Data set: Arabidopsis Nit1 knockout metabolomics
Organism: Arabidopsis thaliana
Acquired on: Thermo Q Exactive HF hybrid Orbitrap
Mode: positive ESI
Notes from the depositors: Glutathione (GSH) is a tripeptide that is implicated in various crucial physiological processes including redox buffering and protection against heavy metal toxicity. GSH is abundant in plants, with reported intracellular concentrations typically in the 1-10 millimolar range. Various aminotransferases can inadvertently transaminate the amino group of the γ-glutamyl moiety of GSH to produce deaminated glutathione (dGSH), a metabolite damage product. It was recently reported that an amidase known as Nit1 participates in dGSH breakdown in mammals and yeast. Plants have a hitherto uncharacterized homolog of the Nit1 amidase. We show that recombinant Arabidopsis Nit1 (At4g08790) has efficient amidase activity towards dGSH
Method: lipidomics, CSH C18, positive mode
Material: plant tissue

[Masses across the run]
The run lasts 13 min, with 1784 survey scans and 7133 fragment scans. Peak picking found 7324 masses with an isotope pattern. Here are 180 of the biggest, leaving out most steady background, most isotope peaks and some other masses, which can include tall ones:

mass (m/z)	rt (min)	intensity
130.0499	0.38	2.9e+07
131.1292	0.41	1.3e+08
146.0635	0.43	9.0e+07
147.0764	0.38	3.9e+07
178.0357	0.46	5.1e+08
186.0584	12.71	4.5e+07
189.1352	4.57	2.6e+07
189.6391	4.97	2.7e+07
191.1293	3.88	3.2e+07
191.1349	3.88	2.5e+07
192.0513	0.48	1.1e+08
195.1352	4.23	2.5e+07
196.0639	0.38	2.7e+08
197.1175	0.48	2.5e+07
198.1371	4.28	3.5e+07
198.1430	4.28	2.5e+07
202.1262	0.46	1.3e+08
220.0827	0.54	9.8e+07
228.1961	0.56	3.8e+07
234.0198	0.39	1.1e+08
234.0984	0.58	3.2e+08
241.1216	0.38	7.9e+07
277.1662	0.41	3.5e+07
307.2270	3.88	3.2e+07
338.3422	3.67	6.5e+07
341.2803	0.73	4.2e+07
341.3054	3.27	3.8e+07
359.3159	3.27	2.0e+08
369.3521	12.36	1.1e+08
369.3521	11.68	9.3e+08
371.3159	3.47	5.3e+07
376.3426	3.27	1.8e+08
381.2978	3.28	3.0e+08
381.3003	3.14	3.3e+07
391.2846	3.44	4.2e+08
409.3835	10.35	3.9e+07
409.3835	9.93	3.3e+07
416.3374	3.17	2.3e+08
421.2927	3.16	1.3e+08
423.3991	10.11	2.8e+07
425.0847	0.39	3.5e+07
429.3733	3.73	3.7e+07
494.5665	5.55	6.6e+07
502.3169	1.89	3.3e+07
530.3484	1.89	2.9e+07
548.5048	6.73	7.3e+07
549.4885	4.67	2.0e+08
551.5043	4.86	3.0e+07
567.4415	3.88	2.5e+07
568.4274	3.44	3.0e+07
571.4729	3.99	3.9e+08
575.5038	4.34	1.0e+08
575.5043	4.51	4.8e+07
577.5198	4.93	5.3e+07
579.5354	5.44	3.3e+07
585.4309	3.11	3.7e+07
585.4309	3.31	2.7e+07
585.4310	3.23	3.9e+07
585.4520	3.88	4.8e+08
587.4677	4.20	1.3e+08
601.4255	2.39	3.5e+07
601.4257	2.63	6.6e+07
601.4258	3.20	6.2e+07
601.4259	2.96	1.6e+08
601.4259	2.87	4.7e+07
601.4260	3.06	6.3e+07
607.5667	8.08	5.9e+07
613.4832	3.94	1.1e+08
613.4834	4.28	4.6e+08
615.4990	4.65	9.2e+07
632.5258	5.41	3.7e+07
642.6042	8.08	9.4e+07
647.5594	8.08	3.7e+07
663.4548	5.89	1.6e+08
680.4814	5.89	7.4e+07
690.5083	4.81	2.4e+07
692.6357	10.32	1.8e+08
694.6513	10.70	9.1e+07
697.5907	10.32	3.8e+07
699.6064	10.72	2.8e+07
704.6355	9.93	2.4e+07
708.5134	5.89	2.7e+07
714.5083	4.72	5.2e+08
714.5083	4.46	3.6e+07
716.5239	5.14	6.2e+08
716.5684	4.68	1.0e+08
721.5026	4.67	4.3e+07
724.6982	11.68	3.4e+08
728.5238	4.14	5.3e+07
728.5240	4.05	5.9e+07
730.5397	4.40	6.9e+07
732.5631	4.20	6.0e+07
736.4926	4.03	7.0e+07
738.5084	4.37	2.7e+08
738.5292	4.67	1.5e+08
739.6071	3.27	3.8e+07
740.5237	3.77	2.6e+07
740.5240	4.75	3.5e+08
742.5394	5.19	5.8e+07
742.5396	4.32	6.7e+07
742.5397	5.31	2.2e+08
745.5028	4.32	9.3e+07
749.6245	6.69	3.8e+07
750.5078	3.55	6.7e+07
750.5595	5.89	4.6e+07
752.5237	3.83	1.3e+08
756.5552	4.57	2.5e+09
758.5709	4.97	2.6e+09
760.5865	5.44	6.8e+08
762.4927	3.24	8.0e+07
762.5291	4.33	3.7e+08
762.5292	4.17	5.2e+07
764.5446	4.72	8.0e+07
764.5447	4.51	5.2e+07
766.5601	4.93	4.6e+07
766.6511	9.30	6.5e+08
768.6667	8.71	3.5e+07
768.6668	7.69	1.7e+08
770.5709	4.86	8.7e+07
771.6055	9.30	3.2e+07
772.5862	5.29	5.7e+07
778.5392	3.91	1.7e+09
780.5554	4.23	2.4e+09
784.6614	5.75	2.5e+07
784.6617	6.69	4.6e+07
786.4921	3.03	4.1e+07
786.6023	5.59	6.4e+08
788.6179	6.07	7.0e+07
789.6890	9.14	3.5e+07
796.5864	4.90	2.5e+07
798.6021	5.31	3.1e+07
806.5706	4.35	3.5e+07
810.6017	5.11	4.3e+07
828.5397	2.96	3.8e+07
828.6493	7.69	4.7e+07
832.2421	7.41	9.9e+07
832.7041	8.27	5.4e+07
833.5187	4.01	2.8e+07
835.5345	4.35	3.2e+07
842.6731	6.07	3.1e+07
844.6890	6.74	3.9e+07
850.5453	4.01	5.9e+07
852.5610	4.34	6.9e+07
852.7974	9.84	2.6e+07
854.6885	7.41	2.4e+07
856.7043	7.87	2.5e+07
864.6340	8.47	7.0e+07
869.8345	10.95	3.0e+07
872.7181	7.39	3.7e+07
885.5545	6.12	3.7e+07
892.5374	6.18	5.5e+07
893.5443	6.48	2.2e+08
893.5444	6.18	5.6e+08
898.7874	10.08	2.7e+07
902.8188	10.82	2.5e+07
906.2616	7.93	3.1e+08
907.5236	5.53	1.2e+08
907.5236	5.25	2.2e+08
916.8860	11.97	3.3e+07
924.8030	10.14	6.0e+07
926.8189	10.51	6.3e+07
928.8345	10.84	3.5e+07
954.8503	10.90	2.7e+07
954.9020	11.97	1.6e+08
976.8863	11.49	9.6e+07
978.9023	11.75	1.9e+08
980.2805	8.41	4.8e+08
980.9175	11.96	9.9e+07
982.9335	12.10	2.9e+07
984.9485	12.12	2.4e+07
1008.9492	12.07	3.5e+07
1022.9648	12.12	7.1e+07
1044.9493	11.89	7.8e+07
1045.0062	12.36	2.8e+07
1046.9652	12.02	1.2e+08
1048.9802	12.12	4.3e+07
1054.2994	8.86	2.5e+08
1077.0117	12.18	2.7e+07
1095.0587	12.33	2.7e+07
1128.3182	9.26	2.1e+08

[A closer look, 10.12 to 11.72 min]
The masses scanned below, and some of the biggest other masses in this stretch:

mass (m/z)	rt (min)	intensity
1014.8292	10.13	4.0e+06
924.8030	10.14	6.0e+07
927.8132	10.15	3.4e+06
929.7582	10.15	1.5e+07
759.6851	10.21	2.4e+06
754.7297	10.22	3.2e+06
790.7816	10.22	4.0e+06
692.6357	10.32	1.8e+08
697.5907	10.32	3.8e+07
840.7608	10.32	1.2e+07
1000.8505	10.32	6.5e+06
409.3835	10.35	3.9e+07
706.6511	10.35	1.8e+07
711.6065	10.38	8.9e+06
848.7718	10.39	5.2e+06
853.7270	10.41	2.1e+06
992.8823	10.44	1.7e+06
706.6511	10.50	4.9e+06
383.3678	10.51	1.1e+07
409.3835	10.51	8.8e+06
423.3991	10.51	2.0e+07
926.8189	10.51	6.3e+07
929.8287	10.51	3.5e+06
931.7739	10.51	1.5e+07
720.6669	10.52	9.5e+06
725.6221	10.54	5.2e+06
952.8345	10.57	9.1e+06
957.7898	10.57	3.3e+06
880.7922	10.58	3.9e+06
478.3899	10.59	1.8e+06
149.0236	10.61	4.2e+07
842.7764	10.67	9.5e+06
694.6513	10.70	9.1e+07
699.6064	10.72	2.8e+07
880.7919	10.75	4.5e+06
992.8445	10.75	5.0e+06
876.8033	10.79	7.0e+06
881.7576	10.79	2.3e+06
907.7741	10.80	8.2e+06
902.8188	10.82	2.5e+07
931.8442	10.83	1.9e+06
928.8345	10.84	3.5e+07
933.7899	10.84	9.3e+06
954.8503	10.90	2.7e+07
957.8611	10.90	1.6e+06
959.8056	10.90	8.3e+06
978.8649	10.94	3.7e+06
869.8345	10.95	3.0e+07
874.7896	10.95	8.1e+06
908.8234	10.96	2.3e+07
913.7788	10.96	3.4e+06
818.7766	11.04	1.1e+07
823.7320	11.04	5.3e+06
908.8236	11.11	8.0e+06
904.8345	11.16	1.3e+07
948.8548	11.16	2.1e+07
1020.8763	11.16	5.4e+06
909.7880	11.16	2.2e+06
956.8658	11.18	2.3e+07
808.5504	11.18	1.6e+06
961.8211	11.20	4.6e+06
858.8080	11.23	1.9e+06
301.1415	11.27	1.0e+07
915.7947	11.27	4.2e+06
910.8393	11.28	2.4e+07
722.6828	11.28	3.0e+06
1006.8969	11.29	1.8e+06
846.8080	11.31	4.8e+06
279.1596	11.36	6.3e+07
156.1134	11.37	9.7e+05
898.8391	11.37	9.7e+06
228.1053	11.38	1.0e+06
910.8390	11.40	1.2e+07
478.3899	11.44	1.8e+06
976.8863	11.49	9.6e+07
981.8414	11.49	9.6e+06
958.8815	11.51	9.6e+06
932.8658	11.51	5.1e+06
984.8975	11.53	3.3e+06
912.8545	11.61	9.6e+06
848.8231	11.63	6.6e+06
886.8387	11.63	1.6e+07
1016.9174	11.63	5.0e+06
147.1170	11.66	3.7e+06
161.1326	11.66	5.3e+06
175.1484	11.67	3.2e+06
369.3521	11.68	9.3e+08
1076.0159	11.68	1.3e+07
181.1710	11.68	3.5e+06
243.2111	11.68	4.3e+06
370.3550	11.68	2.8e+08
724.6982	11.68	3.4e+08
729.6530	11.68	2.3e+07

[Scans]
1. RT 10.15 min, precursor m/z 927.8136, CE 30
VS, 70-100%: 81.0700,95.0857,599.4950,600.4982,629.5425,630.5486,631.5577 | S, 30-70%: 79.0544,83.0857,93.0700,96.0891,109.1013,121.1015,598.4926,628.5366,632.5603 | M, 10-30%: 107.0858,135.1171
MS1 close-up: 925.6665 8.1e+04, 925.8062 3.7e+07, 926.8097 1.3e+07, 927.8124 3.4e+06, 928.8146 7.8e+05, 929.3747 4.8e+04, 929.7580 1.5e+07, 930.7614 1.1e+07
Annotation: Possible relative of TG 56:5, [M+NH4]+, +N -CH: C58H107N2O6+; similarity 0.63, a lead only. Small ions: 135.1171 C10H15+, 109.1013 C8H13+, 107.0858 C8H11+, 95.0857 C7H11+, 93.0700 C7H9+, 83.0857 C6H11+, 81.0700 C6H9+, 79.0544 C6H7+.

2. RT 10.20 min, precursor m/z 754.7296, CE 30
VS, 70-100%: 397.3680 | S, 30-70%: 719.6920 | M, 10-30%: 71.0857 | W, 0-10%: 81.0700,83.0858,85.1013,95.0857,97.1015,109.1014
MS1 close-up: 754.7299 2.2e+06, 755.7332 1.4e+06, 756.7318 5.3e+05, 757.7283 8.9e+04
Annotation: [M+NH4]+ of DG 22:0_22:0, C47H92O5 (rule-based lipid annotation).
Peak assignments: 719.6920: C47H91O4+ loss of H2O + NH3; 397.3680: C25H49O3+; 109.1014: C8H13+; 97.1015: C7H13+; 95.0857: C7H11+; 85.1013: C6H13+; 83.0858: C6H11+; 81.0700: C6H9+; 71.0857: C5H11+

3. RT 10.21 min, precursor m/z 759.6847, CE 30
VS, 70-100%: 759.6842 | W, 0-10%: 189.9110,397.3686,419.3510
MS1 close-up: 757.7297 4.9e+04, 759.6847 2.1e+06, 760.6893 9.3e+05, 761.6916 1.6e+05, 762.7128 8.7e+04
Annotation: Comes out with scan 2, and the two masses fit one molecule, C47H92O5, as [M+NH4]+ there and [M+Na]+ here. The ion is then C47H92NaO5+.
Peak assignments: 759.6842: precursor; 419.3510: C25H48NaO3+; 397.3686: C25H49O3+

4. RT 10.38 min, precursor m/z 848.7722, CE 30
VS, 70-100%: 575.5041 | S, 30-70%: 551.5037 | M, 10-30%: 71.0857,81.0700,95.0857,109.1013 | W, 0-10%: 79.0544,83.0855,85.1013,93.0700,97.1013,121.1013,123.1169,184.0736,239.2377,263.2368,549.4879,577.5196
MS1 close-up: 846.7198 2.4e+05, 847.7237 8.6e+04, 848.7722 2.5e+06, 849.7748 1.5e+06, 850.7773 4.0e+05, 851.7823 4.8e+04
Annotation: [M+NH4]+ of TG 50:2, C53H98O6 (rule-based lipid annotation).
Peak assignments: 577.5196: C37H69O4+; 575.5041: C37H67O4+; 551.5037: C35H67O4+; 549.4879: C35H65O4+; 263.2368: C18H31O+; 239.2377: C16H31O+; 123.1169: C9H15+; 109.1013: C8H13+; 97.1013: C7H13+; 95.0857: C7H11+; 85.1013: C6H13+; 83.0855: C6H11+; 81.0700: C6H9+; 71.0857: C5H11+

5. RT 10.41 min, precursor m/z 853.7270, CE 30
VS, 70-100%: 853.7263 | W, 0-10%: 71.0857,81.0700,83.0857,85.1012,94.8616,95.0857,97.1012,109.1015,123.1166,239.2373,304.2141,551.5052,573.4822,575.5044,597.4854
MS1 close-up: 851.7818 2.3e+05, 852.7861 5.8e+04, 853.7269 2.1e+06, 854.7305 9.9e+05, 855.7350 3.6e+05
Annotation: Appears at about the same time as scan 4, and together they fit one molecule, C53H98O6, as [M+NH4]+ there and [M+Na]+ here. So this ion is probably C53H98NaO6+.
Peak assignments: 853.7263: precursor; 597.4854: C37H66NaO4+; 575.5044: C37H67O4+; 551.5052: C35H67O4+; 239.2373: C16H31O+; 123.1166: C9H15+; 109.1015: C8H13+; 97.1012: C7H13+; 95.0857: C7H11+; 85.1012: C6H13+; 83.0857: C6H11+; 81.0700: C6H9+; 71.0857: C5H11+

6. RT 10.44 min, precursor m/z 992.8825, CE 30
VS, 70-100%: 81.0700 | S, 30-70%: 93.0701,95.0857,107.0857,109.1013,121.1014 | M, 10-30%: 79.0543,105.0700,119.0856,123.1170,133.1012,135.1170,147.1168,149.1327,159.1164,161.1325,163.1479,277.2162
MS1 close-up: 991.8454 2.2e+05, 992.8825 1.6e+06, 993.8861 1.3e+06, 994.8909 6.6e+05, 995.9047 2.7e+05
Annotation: Small ions: 163.1479 C12H19+, 161.1325 C12H17+, 149.1327 C11H17+, 147.1168 C11H15+, 135.1170 C10H15+, 133.1012 C10H13+, 123.1170 C9H15+, 119.0856 C9H11+, 109.1013 C8H13+, 107.0857 C8H11+, 105.0700 C8H9+, 95.0857 C7H11+, 93.0701 C7H9+, 81.0700 C6H9+, 79.0543 C6H7+.

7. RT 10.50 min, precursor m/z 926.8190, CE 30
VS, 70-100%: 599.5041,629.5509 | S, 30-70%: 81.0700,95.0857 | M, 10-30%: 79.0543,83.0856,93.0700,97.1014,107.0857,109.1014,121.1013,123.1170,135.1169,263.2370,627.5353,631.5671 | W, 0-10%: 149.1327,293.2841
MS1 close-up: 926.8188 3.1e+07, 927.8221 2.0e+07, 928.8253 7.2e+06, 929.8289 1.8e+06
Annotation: [M+NH4]+ of TG 56:5, C59H104O6 (rule-based lipid annotation). Sum composition; the individual chains are not resolved.
Peak assignments: 631.5671: C41H75O4+; 629.5509: C41H73O4+; 627.5353: C41H71O4+; 599.5041: C39H67O4+; 293.2841: C20H37O+; 263.2370: C18H31O+; 149.1327: C11H17+; 135.1169: C10H15+; 123.1170: C9H15+; 109.1014: C8H13+; 107.0857: C8H11+; 97.1014: C7H13+; 95.0857: C7H11+; 93.0700: C7H9+; 83.0856: C6H11+; 81.0700: C6H9+; 79.0543: C6H7+

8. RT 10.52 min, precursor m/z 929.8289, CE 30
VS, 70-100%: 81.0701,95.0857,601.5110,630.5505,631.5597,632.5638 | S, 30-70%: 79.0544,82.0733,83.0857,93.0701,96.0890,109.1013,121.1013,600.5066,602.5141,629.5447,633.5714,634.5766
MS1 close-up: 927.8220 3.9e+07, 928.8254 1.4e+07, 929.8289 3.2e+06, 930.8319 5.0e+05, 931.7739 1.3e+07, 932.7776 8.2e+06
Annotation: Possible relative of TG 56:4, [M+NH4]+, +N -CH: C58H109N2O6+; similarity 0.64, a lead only. Small ions: 109.1013 C8H13+, 95.0857 C7H11+, 93.0701 C7H9+, 83.0857 C6H11+, 81.0701 C6H9+, 79.0544 C6H7+.

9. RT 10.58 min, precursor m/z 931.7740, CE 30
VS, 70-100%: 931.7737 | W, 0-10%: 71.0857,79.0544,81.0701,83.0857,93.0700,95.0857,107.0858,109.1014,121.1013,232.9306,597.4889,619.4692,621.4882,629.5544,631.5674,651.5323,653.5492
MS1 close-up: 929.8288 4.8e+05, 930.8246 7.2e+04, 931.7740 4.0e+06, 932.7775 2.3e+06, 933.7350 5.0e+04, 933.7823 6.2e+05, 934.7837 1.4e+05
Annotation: Appears at about the same time as scan 7, and together they fit one molecule, C59H104O6, as [M+NH4]+ there and [M+Na]+ here. The ion is then C59H104NaO6+.
Peak assignments: 931.7737: precursor; 653.5492: C41H74NaO4+; 651.5323: C41H72NaO4+; 631.5674: C41H75O4+; 621.4882: C41H65O4+; 619.4692: C39H64NaO4+; 597.4889: C39H65O4+; 109.1014: C8H13+; 107.0858: C8H11+; 95.0857: C7H11+; 93.0700: C7H9+; 83.0857: C6H11+; 81.0701: C6H9+; 79.0544: C6H7+; 71.0857: C5H11+

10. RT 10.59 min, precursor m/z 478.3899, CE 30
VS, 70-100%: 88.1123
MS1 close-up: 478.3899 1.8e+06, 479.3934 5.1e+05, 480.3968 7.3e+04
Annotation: Ion formula C29H52NO4+; adduct and structure open. (p = 0.92). Likely class: Steroids and steroid derivatives.
Peak assignments: 88.1123: C5H14N+

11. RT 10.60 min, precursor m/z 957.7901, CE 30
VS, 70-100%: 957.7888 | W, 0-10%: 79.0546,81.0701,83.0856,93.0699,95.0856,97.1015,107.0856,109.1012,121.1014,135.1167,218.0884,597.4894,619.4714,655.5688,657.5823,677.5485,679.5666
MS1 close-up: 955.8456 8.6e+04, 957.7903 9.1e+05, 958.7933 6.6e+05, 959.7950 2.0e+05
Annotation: Likely formula C61H106O6 ([M+Na]+, ion C61H106NaO6+). (p = 0.94). Likely class: Glycerolipids.
Peak assignments: 957.7888: precursor; 677.5485: C43H74NaO4+; 657.5823: C43H77O4+; 655.5688: C43H75O4+; 597.4894: C39H65O4+; 135.1167: C10H15+; 109.1012: C8H13+; 107.0856: C8H11+; 97.1015: C7H13+; 95.0856: C7H11+; 93.0699: C7H9+; 83.0856: C6H11+; 81.0701: C6H9+; 79.0546: C6H7+

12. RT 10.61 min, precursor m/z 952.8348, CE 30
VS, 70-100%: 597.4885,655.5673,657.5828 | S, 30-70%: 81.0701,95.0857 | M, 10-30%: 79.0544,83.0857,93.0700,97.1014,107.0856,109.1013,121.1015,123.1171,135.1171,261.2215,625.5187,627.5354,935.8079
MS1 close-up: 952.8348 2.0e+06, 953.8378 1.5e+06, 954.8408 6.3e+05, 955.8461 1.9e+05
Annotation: Comes out with scan 11, and together they fit one molecule, C61H106O6, as [M+Na]+ there and [M+NH4]+ here. triacylglycerol; TG 58:6; C61H106O6; [M+NH4]+.
Peak assignments: 935.8079: C61H107O6+ loss of NH3; 657.5828: C43H77O4+; 655.5673: C43H75O4+; 627.5354: C41H71O4+; 625.5187: C41H69O4+; 597.4885: C39H65O4+; 261.2215: C18H29O+; 135.1171: C10H15+; 123.1171: C9H15+; 109.1013: C8H13+; 107.0856: C8H11+; 97.1014: C7H13+; 95.0857: C7H11+; 93.0700: C7H9+; 83.0857: C6H11+; 81.0701: C6H9+; 79.0544: C6H7+

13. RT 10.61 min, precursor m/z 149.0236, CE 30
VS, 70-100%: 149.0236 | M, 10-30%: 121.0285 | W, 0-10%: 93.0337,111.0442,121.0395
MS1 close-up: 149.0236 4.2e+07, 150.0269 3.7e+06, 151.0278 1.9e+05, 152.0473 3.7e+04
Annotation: Ion formula C8H5O3+; adduct and structure open. (p = 1.00).
Peak assignments: 149.0236: precursor; 121.0285: C7H5O2+ loss of CO; 93.0337: C6H5O+ loss of C2O2

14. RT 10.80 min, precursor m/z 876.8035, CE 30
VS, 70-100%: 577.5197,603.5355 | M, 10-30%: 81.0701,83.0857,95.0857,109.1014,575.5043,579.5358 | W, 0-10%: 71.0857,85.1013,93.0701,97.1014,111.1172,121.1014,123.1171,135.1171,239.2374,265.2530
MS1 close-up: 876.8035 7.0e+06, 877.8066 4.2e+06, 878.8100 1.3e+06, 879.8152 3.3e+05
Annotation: Level 3: TG 52:2 | C55H102O6 | [M+NH4]+. Only the total of carbons and double bonds is known.
Peak assignments: 603.5355: C39H71O4+; 579.5358: C37H71O4+; 577.5197: C37H69O4+; 575.5043: C37H67O4+; 265.2530: C18H33O+; 135.1171: C10H15+; 123.1171: C9H15+; 111.1172: C8H15+; 109.1014: C8H13+; 97.1014: C7H13+; 95.0857: C7H11+; 93.0701: C7H9+; 85.1013: C6H13+; 83.0857: C6H11+; 81.0701: C6H9+; 71.0857: C5H11+

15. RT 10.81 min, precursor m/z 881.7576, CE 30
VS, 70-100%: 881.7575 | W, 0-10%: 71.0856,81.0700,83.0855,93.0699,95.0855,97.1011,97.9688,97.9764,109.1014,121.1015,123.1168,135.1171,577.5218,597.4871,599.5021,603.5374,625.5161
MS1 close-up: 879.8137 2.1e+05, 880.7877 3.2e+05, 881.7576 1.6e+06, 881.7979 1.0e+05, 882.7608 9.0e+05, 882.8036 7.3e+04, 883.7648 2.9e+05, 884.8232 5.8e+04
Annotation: Comes out with scan 14, and together they fit one molecule, C55H102O6, as [M+NH4]+ there and [M+Na]+ here. The ion is then C55H102NaO6+.
Peak assignments: 881.7575: precursor; 625.5161: C39H70NaO4+; 603.5374: C39H71O4+; 599.5021: C37H68NaO4+; 597.4871: C37H66NaO4+; 135.1171: C10H15+; 123.1168: C9H15+; 109.1014: C8H13+; 97.1011: C7H13+; 95.0855: C7H11+; 93.0699: C7H9+; 83.0855: C6H11+; 81.0700: C6H9+; 71.0856: C5H11+

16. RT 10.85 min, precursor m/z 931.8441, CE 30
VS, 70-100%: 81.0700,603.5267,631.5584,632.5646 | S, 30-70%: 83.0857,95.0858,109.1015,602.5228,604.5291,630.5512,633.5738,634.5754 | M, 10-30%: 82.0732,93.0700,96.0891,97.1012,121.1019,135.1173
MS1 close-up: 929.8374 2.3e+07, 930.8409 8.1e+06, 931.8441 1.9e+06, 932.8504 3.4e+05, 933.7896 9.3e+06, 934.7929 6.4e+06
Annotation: Small ions: 135.1173 C10H15+, 109.1015 C8H13+, 97.1012 C7H13+, 95.0858 C7H11+, 93.0700 C7H9+, 83.0857 C6H11+, 81.0700 C6H9+.

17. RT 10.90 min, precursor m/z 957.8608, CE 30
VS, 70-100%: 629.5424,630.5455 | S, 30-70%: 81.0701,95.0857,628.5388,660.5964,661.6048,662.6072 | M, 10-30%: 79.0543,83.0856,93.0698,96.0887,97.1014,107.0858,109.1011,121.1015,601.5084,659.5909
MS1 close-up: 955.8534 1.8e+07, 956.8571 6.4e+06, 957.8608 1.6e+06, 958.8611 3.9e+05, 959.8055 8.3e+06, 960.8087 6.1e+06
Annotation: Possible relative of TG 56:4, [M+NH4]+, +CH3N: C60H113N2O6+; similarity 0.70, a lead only. Small ions: 109.1011 C8H13+, 107.0858 C8H11+, 97.1014 C7H13+, 95.0857 C7H11+, 93.0698 C7H9+, 83.0856 C6H11+, 81.0701 C6H9+, 79.0543 C6H7+.

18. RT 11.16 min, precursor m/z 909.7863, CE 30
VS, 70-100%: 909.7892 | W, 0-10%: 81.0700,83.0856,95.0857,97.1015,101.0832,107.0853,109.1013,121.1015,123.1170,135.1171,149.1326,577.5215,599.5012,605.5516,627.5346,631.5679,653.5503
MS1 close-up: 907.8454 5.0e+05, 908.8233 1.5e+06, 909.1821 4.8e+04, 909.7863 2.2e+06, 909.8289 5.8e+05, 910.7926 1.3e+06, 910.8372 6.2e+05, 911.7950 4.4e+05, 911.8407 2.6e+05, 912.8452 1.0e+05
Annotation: Best ion formula, uncertain: C57H106NaO6+.
Peak assignments: 909.7892: precursor; 653.5503: C41H74NaO4+; 631.5679: C41H75O4+; 605.5516: C39H73O4+; 599.5012: C37H68NaO4+; 577.5215: C37H69O4+; 149.1326: C11H17+; 135.1171: C10H15+; 123.1170: C9H15+; 109.1013: C8H13+; 107.0853: C8H11+; 97.1015: C7H13+; 95.0857: C7H11+; 83.0856: C6H11+; 81.0700: C6H9+

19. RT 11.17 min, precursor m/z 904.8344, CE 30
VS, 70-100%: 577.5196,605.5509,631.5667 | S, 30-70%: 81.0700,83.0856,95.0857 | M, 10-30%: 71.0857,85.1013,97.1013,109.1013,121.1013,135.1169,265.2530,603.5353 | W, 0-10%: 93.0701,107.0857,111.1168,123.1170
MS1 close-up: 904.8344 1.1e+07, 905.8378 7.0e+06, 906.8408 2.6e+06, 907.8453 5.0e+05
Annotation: triacylglycerol; TG 54:2; C57H106O6; [M+NH4]+.
Peak assignments: 631.5667: C41H75O4+; 605.5509: C39H73O4+; 603.5353: C39H71O4+; 577.5196: C37H69O4+; 265.2530: C18H33O+; 135.1169: C10H15+; 123.1170: C9H15+; 111.1168: C8H15+; 109.1013: C8H13+; 107.0857: C8H11+; 97.1013: C7H13+; 95.0857: C7H11+; 93.0701: C7H9+; 85.1013: C6H13+; 83.0856: C6H11+; 81.0700: C6H9+; 71.0857: C5H11+

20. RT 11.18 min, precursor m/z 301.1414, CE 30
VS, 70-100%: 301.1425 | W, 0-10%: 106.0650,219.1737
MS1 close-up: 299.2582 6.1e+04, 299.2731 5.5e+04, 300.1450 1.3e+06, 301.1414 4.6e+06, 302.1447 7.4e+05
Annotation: Best ion formula, uncertain: C16H22NaO4+. A better scan would help confirm this.

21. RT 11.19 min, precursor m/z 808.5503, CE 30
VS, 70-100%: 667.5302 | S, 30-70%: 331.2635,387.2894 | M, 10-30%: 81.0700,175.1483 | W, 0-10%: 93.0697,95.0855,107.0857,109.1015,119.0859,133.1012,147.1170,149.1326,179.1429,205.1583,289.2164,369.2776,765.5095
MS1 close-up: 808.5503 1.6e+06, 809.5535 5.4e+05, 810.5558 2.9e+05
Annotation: Best ion formula, uncertain: C45H79NO9P+. (p = 0.88). Likely class: Glycerophospholipids.
Peak assignments: 765.5095: C43H74O9P+ loss of C2H5N; 667.5302: C43H71O5+; 387.2894: C25H39O3+; 369.2776: C18H42O5P+; 331.2635: C22H35O2+; 289.2164: C19H29O2+; 205.1583: C14H21O+; 179.1429: C12H19O+; 175.1483: C13H19+; 149.1326: C11H17+; 147.1170: C11H15+; 133.1012: C10H13+; 119.0859: C9H11+; 109.1015: C8H13+; 107.0857: C8H11+; 95.0855: C7H11+; 93.0697: C7H9+; 81.0700: C6H9+

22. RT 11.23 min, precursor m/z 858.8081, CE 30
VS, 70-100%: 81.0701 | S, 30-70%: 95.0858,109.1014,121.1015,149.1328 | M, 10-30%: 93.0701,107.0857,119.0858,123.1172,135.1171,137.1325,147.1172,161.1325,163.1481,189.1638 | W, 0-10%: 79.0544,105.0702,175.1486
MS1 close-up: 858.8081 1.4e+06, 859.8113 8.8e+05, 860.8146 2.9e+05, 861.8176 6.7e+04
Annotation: Small ions: 163.1481 C12H19+, 161.1325 C12H17+, 149.1328 C11H17+, 147.1172 C11H15+, 137.1325 C10H17+, 135.1171 C10H15+, 123.1172 C9H15+, 119.0858 C9H11+, 109.1014 C8H13+, 107.0857 C8H11+, 105.0702 C8H9+, 95.0858 C7H11+, 93.0701 C7H9+, 81.0701 C6H9+, 79.0544 C6H7+.

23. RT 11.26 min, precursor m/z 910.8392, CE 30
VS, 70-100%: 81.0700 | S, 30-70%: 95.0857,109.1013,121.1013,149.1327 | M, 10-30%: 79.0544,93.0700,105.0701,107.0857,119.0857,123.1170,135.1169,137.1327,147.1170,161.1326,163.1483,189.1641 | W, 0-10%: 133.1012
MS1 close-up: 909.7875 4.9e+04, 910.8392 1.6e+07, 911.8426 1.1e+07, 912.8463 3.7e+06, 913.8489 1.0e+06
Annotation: Small ions: 163.1483 C12H19+, 161.1326 C12H17+, 149.1327 C11H17+, 147.1170 C11H15+, 137.1327 C10H17+, 135.1169 C10H15+, 133.1012 C10H13+, 123.1170 C9H15+, 119.0857 C9H11+, 109.1013 C8H13+, 107.0857 C8H11+, 105.0701 C8H9+, 95.0857 C7H11+, 93.0700 C7H9+, 81.0700 C6H9+, 79.0544 C6H7+.

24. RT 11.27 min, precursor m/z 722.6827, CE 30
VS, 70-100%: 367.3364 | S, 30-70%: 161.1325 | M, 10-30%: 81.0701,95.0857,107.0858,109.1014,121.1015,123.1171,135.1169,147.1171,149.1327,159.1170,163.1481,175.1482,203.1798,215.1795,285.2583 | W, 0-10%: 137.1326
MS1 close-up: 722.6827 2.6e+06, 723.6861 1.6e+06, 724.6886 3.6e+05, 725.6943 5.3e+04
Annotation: A weak lead: CE 22:2, C49H84O2, [M+NH4]+. (p = 0.96).
Peak assignments: 367.3364: C27H43+; 285.2583: C21H33+; 215.1795: C16H23+; 203.1798: C15H23+; 175.1482: C13H19+; 163.1481: C12H19+; 161.1325: C12H17+; 159.1170: C12H15+; 149.1327: C11H17+; 147.1171: C11H15+; 137.1326: C10H17+; 135.1169: C10H15+; 123.1171: C9H15+; 109.1014: C8H13+; 107.0858: C8H11+; 95.0857: C7H11+; 81.0701: C6H9+

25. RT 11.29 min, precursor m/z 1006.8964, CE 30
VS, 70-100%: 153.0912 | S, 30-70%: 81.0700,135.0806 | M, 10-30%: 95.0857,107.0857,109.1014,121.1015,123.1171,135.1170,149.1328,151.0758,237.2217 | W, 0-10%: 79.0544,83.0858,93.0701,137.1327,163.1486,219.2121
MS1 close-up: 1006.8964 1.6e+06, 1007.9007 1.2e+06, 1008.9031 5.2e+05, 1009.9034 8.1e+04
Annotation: Small ions: 163.1486 C12H19+, 153.0912 C9H13O2+, 151.0758 C9H11O2+, 149.1328 C11H17+, 137.1327 C10H17+, 135.1170 C10H15+, 135.0806 C9H11O+, 123.1171 C9H15+, 109.1014 C8H13+, 107.0857 C8H11+, 95.0857 C7H11+, 93.0701 C7H9+, 83.0858 C6H11+, 81.0700 C6H9+, 79.0544 C6H7+.

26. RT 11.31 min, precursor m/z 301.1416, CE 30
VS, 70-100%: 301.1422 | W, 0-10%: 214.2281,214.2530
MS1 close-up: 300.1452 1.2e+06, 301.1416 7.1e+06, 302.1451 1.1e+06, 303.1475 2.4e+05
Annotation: Ion formula C16H22NaO4+; adduct and structure open. A better scan would help confirm this.

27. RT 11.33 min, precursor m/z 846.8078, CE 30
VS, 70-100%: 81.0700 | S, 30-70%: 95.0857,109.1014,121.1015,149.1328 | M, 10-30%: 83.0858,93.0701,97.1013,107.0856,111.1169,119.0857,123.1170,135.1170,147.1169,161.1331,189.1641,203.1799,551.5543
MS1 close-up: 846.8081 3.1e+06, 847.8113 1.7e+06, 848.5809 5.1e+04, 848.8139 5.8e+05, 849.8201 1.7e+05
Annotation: Best ion formula, uncertain: C58H104NO2+. (p = 0.53).
Peak assignments: 551.5543: C40H71+; 203.1799: C15H23+; 189.1641: C14H21+; 161.1331: C12H17+; 149.1328: C11H17+; 147.1169: C11H15+; 135.1170: C10H15+; 123.1170: C9H15+; 119.0857: C9H11+; 111.1169: C8H15+; 109.1014: C8H13+; 107.0856: C8H11+; 97.1013: C7H13+; 95.0857: C7H11+; 93.0701: C7H9+; 83.0858: C6H11+; 81.0700: C6H9+

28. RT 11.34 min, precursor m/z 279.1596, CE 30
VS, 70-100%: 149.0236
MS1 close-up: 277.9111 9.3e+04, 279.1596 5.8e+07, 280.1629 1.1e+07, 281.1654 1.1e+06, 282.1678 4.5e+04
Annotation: [M+H]+ of C16H22O4; a weak lead is Dibutyl phthalate, CCCCOC(=O)c1ccccc1C(=O)OCCCC or something close to it. (p = 0.61). Likely class: Benzene and substituted derivatives.
Possible structures for C16H22O4 [M+H]+ (probability): Dibutyl phthalate, CCCCOC(=O)c1ccccc1C(=O)OCCCC: 0.47; Diisobutyl phthalate, CC(C)COC(=O)c1ccccc1C(=O)OCC(C)C: 0.07; Octyl hydrogen phthalate, CCCCCCCCOC(=O)c1ccccc1C(=O)O: 0.06; other: 0.40
Peak assignments: 149.0236: C8H5O3+

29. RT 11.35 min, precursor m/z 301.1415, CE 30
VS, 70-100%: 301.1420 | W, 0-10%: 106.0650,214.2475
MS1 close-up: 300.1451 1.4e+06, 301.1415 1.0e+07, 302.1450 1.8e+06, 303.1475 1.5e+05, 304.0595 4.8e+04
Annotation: Best ion formula, uncertain: C16H22NaO4+. A better scan would help confirm this.

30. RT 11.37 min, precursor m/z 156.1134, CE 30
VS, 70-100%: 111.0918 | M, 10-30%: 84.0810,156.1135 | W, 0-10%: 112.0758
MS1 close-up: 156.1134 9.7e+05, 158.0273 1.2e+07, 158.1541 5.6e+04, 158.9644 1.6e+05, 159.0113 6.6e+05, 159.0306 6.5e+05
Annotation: Likely formula C7H13N3O ([M+H]+, ion C7H14N3O+). (p = 0.71). Likely class: Carboxylic acids and derivatives.
Peak assignments: 156.1135: precursor; 112.0758: C6H10NO+ loss of CH4N2; 111.0918: C6H11N2+ loss of CH3NO; 84.0810: C5H10N+ loss of C2H4N2O

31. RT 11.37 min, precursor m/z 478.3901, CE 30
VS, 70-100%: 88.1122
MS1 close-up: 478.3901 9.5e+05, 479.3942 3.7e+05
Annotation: Best ion formula, uncertain: C29H52NO4+. (p = 0.81). Likely class: Steroids and steroid derivatives.
Peak assignments: 88.1122: C5H14N+

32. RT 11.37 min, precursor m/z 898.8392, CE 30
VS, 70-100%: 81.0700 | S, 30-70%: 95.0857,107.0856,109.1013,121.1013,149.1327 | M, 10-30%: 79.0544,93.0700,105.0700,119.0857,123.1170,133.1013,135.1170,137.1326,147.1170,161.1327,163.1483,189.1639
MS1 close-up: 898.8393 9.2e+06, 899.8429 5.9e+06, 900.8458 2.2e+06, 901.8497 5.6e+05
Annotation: Best ion formula, uncertain: C62H108NO2+. (p = 0.50).
Peak assignments: 189.1639: C14H21+; 163.1483: C12H19+; 161.1327: C12H17+; 149.1327: C11H17+; 147.1170: C11H15+; 137.1326: C10H17+; 135.1170: C10H15+; 133.1013: C10H13+; 123.1170: C9H15+; 119.0857: C9H11+; 109.1013: C8H13+; 107.0856: C8H11+; 105.0700: C8H9+; 95.0857: C7H11+; 93.0700: C7H9+; 81.0700: C6H9+; 79.0544: C6H7+

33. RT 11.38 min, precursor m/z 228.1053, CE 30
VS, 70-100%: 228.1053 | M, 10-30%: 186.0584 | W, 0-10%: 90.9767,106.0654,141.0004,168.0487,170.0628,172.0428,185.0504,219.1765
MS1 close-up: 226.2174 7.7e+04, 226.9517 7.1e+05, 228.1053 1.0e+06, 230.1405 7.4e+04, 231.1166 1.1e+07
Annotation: Ranked ion formulas (unconfirmed): C11H18NO2S+ 0.85. Top candidate: [M+H]+ of C11H17NO2S. Under C11H18NO2S+: fragments: 186.0584 C8H12NO2S+, 172.0428 C7H10NO2S+, 170.0628 C8H12NOS+, 168.0487 C8H10NOS+, 141.0004 C6H5O2S+, 106.0654 C7H8N+. Losses from the precursor: C3H6 to 186.0584.

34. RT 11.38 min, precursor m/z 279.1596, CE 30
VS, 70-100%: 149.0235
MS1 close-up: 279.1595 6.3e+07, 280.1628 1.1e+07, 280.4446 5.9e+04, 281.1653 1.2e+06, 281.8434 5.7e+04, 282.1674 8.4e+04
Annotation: [M+H]+ of C16H22O4; a weak lead is Dibutyl phthalate, CCCCOC(=O)c1ccccc1C(=O)OCCCC or something close to it. (p = 0.61). Likely class: Benzene and substituted derivatives.
Possible structures for C16H22O4 [M+H]+ (probability): Dibutyl phthalate, CCCCOC(=O)c1ccccc1C(=O)OCCCC: 0.48; Diisobutyl phthalate, CC(C)COC(=O)c1ccccc1C(=O)OCC(C)C: 0.08; Octyl hydrogen phthalate, CCCCCCCCOC(=O)c1ccccc1C(=O)O: 0.05; MEHP, CCCCC(CC)COC(=O)c1ccccc1C(=O)O: 0.04; other: 0.35
Peak assignments: 149.0235: C8H5O3+

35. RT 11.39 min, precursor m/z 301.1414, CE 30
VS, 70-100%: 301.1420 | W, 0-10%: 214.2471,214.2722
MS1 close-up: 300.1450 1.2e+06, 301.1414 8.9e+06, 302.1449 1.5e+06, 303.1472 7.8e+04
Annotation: Ion formula C16H22NaO4+; adduct and structure open. This ion alone may not settle the call.

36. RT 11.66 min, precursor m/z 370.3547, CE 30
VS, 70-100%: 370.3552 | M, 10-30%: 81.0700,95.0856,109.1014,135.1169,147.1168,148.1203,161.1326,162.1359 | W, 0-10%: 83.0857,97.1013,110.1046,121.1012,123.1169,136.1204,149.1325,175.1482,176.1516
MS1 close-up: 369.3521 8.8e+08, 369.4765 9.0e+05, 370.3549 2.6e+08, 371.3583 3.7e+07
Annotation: Ion formula C27H45+; adduct and structure open. (p = 0.98) Likely class: Steroids and steroid derivatives. The selected precursor is its M+1 isotope peak.

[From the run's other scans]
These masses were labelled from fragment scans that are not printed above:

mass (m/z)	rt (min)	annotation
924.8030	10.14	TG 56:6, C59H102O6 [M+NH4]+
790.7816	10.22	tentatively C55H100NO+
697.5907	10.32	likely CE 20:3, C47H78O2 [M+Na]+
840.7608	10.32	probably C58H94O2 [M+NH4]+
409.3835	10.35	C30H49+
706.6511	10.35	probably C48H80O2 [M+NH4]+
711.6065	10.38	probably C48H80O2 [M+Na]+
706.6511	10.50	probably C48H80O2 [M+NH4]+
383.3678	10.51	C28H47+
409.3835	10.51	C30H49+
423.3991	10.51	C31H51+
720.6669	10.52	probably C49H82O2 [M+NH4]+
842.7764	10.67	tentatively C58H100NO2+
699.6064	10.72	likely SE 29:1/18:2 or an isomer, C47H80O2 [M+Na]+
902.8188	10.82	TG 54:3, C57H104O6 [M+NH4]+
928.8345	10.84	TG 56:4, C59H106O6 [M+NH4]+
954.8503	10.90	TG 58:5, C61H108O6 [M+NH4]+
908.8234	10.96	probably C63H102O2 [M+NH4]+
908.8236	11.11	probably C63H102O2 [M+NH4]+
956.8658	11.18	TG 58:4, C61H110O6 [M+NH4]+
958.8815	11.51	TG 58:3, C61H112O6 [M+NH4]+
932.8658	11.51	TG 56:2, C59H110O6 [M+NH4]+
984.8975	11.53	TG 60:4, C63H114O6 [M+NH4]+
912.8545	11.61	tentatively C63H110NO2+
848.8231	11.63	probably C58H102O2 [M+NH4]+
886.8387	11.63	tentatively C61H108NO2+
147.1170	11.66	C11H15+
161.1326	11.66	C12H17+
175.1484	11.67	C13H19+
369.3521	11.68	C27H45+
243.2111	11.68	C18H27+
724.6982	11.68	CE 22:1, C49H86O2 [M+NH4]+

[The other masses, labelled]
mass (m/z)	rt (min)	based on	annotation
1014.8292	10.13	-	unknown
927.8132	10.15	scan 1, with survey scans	probably an isotope peak of 924.8030
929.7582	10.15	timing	probably [M+Na]+ of the molecule that gives 924.8030 (TG 56:6)
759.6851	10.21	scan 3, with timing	probably [M+Na]+ of the molecule that gives 754.7297 (DG 22:0_22:0)
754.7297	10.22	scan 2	DG 22:0_22:0, C47H92O5 [M+NH4]+
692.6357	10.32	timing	probably [M+NH4]+ of the molecule that gives 697.5907 (likely CE 20:3)
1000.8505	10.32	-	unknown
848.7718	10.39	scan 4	TG 50:2, C53H98O6 [M+NH4]+
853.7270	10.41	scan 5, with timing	probably [M+Na]+ of the molecule that gives 848.7718 (TG 50:2)
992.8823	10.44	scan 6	unknown
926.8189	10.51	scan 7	TG 56:5, C59H104O6 [M+NH4]+
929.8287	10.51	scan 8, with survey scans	probably an isotope peak of 926.8189
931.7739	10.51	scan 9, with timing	probably [M+Na]+ of the molecule that gives 926.8189 (TG 56:5)
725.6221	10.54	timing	probably [M+Na]+ of the molecule that gives 720.6669 (C49H82O2)
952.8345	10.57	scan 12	TG 58:6, C61H106O6 [M+NH4]+
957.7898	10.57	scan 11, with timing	probably [M+Na]+ of the molecule that gives 952.8345 (TG 58:6)
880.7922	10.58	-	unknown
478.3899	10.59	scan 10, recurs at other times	C29H52NO4+ (perhaps background, or a peak's tail)
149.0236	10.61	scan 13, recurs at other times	C8H5O3+ (perhaps background, or a peak's tail)
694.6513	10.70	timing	probably [M+NH4]+ of the molecule that gives 699.6064 (likely SE 29:1/18:2 or an isomer)
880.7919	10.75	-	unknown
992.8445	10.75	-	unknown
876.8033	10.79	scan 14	TG 52:2, C55H102O6 [M+NH4]+
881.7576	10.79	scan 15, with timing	probably [M+Na]+ of the molecule that gives 876.8033 (TG 52:2)
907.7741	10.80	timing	probably [M+Na]+ of the molecule that gives 902.8188 (TG 54:3)
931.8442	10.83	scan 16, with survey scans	probably an isotope peak of 928.8345
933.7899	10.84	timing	probably [M+Na]+ of the molecule that gives 928.8345 (TG 56:4)
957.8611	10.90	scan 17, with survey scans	probably an isotope peak of 954.8503
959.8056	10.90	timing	probably [M+Na]+ of the molecule that gives 954.8503 (TG 58:5)
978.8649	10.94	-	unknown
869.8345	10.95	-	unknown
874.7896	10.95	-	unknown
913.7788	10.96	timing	probably [M+Na]+ of the molecule that gives 908.8234 (C63H102O2)
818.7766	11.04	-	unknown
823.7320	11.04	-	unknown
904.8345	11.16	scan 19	TG 54:2, C57H106O6 [M+NH4]+
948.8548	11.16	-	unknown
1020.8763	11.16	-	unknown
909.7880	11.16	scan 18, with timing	probably [M+Na]+ of the molecule that gives 904.8345 (TG 54:2)
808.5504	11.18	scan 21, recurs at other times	tentatively C45H79NO9P+ (perhaps background, or a peak's tail)
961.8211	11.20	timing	probably [M+Na]+ of the molecule that gives 956.8658 (TG 58:4)
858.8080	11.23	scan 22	unknown
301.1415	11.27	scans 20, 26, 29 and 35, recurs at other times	tentatively C16H22NaO4+ (perhaps background, or a peak's tail)
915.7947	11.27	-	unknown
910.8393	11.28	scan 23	unknown
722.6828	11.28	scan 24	tentatively CE 22:2, C49H84O2 [M+NH4]+
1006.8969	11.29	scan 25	unknown
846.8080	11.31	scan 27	tentatively C58H104NO2+
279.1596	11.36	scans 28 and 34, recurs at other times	tentatively Dibutyl phthalate or an isomer, C16H22O4 [M+H]+, usually a lab contaminant (perhaps background, or a peak's tail)
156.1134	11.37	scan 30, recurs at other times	probably C7H13N3O [M+H]+ (perhaps background, or a peak's tail)
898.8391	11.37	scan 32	tentatively C62H108NO2+
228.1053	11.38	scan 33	unknown
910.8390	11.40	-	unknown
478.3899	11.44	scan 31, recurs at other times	tentatively C29H52NO4+ (perhaps background, or a peak's tail)
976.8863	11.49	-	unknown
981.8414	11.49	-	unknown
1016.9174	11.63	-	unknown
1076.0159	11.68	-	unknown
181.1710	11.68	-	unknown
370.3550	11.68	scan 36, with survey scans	probably an isotope peak of 369.3521
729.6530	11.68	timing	probably [M+Na]+ of the molecule that gives 724.6982 (CE 22:1)

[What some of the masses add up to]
- At 10.14 min, 2 masses probably come from one molecule, TG 56:6 (C59H102O6): 924.8030 [M+NH4]+ and 929.7582 [M+Na]+.
- At 10.22 min, 2 masses probably come from one molecule, DG 22:0_22:0 (C47H92O5): 754.7297 [M+NH4]+ and 759.6851 [M+Na]+.
- At 10.32 min, 2 masses probably come from one molecule, likely CE 20:3 (C47H78O2): 697.5907 [M+Na]+ and 692.6357 [M+NH4]+.
- At 10.39 min, 2 masses probably come from one molecule, TG 50:2 (C53H98O6): 848.7718 [M+NH4]+ and 853.7270 [M+Na]+.
- At 10.51 min, 2 masses probably come from one molecule, TG 56:5 (C59H104O6): 926.8189 [M+NH4]+ and 931.7739 [M+Na]+.
- At 10.52 min, 2 masses probably come from one molecule, C49H82O2: 720.6669 [M+NH4]+ and 725.6221 [M+Na]+.
- At 10.57 min, 2 masses probably come from one molecule, TG 58:6 (C61H106O6): 952.8345 [M+NH4]+ and 957.7898 [M+Na]+.
- At 10.72 min, 2 masses probably come from one molecule, likely SE 29:1/18:2 or an isomer (C47H80O2): 699.6064 [M+Na]+ and 694.6513 [M+NH4]+.
- At 10.79 min, 2 masses probably come from one molecule, TG 52:2 (C55H102O6): 876.8033 [M+NH4]+ and 881.7576 [M+Na]+.
- At 10.82 min, 2 masses probably come from one molecule, TG 54:3 (C57H104O6): 902.8188 [M+NH4]+ and 907.7741 [M+Na]+.
- At 10.84 min, 2 masses probably come from one molecule, TG 56:4 (C59H106O6): 928.8345 [M+NH4]+ and 933.7899 [M+Na]+.
- At 10.90 min, 2 masses probably come from one molecule, TG 58:5 (C61H108O6): 954.8503 [M+NH4]+ and 959.8056 [M+Na]+.
- At 10.96 min, 2 masses probably come from one molecule, C63H102O2: 908.8234 [M+NH4]+ and 913.7788 [M+Na]+.
- At 11.16 min, 2 masses probably come from one molecule, TG 54:2 (C57H106O6): 904.8345 [M+NH4]+ and 909.7880 [M+Na]+.
- At 11.18 min, 2 masses probably come from one molecule, TG 58:4 (C61H110O6): 956.8658 [M+NH4]+ and 961.8211 [M+Na]+.
- At 11.68 min, 2 masses probably come from one molecule, CE 22:1 (C49H86O2): 724.6982 [M+NH4]+ and 729.6530 [M+Na]+.